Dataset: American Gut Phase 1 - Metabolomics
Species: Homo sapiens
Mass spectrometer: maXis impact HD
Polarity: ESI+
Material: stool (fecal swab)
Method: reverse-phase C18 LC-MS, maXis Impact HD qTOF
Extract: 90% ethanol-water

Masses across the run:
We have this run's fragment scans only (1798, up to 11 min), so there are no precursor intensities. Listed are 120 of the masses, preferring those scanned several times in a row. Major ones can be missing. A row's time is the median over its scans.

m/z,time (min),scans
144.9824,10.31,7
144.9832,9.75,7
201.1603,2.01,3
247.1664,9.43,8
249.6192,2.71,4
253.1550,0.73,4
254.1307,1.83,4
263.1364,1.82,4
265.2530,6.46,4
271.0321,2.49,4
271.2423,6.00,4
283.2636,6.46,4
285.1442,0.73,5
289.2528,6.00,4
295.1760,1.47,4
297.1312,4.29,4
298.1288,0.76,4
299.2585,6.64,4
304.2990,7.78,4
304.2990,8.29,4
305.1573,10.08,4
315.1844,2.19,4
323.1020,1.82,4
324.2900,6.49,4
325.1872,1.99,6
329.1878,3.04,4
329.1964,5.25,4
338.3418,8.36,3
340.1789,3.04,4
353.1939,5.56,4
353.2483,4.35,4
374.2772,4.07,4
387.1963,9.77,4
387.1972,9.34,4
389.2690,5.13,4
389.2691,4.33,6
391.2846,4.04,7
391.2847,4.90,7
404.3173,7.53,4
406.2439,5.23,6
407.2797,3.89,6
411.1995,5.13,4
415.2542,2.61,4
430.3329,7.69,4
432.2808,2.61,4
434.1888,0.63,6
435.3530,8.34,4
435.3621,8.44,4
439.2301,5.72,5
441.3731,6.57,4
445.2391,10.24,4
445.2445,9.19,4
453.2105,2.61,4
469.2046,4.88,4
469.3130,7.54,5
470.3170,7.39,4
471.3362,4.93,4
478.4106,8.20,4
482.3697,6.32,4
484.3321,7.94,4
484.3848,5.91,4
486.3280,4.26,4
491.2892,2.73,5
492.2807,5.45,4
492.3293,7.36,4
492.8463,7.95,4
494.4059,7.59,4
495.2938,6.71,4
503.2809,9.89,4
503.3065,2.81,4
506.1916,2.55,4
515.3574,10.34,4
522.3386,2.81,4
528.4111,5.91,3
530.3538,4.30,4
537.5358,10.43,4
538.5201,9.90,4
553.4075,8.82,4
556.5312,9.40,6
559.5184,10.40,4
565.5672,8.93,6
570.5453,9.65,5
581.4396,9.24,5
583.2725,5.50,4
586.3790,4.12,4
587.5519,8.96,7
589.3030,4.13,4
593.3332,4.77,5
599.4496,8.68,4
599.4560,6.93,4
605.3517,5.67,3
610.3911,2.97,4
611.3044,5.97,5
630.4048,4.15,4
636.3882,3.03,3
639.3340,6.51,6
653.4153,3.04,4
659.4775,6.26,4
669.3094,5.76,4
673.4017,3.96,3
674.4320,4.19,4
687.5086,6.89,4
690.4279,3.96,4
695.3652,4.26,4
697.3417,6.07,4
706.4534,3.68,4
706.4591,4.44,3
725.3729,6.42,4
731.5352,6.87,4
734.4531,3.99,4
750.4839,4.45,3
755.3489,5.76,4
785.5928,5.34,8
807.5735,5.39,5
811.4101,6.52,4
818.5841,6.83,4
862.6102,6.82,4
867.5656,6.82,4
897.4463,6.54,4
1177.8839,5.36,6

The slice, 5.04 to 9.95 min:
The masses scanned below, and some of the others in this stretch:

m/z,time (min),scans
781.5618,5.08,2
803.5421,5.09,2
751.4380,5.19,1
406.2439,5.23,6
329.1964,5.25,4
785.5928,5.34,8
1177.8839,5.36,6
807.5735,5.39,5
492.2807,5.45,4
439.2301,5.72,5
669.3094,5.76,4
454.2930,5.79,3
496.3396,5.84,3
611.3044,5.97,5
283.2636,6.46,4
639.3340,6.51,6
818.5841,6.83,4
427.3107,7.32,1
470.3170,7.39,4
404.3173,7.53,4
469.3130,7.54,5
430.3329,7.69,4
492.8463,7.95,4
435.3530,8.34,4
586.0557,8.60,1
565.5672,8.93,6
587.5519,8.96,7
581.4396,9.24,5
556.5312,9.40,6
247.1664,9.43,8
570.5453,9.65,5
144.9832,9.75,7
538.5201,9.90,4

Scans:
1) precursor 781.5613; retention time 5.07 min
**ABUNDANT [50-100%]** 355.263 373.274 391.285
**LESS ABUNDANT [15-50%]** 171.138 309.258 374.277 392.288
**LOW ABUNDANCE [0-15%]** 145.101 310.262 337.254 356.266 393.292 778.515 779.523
The ion is C48H77O8+. Likely class: Steroids and steroid derivatives.
Fragment ions:
m/z 145.101 C11H13+
m/z 171.138 C10H19O2+
m/z 309.258 C23H33+
m/z 337.254 C24H33O+
m/z 355.263 C24H35O2+
m/z 373.274 C24H37O3+
m/z 391.285 C24H39O4+

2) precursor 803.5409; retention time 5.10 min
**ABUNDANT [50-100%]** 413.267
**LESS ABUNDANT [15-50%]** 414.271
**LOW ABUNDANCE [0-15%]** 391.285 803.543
The ion is C48H76NaO8+. Likely class: Steroids and steroid derivatives.

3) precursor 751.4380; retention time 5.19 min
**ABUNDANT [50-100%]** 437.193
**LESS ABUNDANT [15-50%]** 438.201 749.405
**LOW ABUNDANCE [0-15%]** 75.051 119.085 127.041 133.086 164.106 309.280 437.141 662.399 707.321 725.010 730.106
Fragments with one fitting formula: 119.085 C9H11+.

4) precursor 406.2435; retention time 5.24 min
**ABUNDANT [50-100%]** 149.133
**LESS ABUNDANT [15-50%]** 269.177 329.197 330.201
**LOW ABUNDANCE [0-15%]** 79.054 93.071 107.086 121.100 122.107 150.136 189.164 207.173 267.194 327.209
C19H36NO8+; most likely C19H32O8 as [M+NH4]+. No structure assigned.
Fragment ions:
m/z 79.054 C6H7+
m/z 93.071 C7H9+
m/z 107.086 C8H11+
m/z 121.100 C9H13+
m/z 149.133 C11H17+
m/z 189.164 C14H21+
m/z 207.173 C14H23O+
m/z 269.177 C18H23NO+•

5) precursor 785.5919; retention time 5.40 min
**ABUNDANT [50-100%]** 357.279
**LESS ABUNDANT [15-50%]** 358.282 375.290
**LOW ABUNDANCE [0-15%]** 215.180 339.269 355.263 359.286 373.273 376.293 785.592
The ion is C48H81O8+. Likely class: Steroids and steroid derivatives.
Fragment ions:
m/z 339.269 C24H35O+
m/z 357.279 C24H37O2+
m/z 375.290 C24H39O3+
m/z 785.592 precursor

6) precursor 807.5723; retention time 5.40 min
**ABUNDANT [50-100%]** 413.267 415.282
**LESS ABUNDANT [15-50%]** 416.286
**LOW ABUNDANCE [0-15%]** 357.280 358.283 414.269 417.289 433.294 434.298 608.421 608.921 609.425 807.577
The ion is C48H80NaO8+. Likely class: Steroids and steroid derivatives.
Fragment ions:
m/z 357.280 C24H37O2+
m/z 807.577 precursor

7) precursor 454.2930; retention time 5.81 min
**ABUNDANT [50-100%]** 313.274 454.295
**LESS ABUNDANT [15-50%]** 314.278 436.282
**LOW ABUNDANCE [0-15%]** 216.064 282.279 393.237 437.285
Lipid: LPE 16:0 (C21H44NO7P, [M+H]+). Branching and the place of the chain on the backbone are not determined.
Fragment ions:
m/z 216.064 C5H15NO6P+
m/z 282.279 C18H36NO+
m/z 313.274 C19H37O3+
m/z 436.282 C21H43NO6P+ (loss of H2O)
m/z 454.295 precursor

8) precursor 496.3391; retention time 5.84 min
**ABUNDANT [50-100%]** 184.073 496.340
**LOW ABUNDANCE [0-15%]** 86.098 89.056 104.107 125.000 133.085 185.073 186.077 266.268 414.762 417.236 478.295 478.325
lysophosphatidylcholine; LPC 16:0; C24H50NO7P; [M+H]+.
Fragment ions:
m/z 104.107 C5H14NO+
m/z 125.000 C2H6O4P+
m/z 184.073 C5H15NO4P+
m/z 496.340 precursor

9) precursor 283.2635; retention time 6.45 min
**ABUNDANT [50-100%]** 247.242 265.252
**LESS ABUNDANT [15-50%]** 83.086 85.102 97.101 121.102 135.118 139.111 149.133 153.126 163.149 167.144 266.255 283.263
The ion is C18H35O2+.
Fragment ions:
m/z 83.086 C6H11+
m/z 85.102 C6H13+
m/z 97.101 C7H13+
m/z 121.102 C9H13+
m/z 139.111 C9H15O+
m/z 149.133 C11H17+
m/z 153.126 C10H17O+
m/z 167.144 C11H19O+
m/z 247.242 C18H31+ (loss of 2 H2O)
m/z 265.252 C18H33O+ (loss of H2O)
m/z 283.263 precursor

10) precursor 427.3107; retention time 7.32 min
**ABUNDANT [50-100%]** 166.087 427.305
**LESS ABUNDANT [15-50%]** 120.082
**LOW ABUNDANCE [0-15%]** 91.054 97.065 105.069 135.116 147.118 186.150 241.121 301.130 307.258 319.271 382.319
Fragments with one fitting formula: 135.116 C10H15+, 97.065 C6H9O+, 91.054 C7H7+.

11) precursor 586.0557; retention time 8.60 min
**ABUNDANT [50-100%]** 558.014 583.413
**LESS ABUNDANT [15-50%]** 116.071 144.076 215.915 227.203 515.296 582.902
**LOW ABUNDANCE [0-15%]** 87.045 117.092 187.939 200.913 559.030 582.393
Fragments with one fitting formula: 144.076 C5H10N3O2+, 116.071 C5H10NO2+, 87.045 C4H7O2+.

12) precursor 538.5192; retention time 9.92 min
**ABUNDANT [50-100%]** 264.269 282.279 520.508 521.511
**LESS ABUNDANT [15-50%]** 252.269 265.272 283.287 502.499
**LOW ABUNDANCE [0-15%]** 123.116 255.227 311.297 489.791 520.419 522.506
Lipid: Cer 18:1;O2/16:0 (C34H67NO3, [M+H]+).
Fragment ions:
m/z 264.269 C18H34N+
m/z 282.279 C18H36NO+
m/z 502.499 C34H64NO+ (loss of 2 H2O)
m/z 520.508 C34H66NO2+ (loss of H2O)

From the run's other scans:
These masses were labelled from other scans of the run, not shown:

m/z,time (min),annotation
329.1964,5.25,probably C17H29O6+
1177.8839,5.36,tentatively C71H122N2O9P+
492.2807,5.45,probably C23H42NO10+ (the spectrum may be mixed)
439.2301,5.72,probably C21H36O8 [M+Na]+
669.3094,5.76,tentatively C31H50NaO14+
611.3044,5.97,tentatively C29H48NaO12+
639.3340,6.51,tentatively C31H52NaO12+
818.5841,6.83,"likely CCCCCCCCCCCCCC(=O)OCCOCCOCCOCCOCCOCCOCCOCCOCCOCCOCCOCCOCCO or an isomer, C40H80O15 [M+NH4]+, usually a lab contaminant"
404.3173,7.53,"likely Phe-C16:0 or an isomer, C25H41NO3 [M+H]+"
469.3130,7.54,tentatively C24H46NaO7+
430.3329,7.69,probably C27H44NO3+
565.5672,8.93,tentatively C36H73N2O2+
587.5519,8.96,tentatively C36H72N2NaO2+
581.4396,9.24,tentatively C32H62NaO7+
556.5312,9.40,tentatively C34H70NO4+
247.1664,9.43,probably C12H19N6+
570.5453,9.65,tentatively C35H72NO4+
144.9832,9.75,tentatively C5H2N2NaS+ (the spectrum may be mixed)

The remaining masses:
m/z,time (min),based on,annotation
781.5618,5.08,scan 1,C48H77O8+
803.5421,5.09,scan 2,C48H76NaO8+
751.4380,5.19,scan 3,no label
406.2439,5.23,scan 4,probably C19H32O8 [M+NH4]+
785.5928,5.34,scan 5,C48H81O8+
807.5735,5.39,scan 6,C48H80NaO8+
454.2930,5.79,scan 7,"LPE 16:0, C21H44NO7P [M+H]+"
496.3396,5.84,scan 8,"LPC 16:0, C24H50NO7P [M+H]+"
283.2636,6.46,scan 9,C18H35O2+
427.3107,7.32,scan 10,no label
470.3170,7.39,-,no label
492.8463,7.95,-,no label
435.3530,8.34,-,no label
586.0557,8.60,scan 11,no label
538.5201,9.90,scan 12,"Cer 18:1;O2/16:0, C34H67NO3 [M+H]+"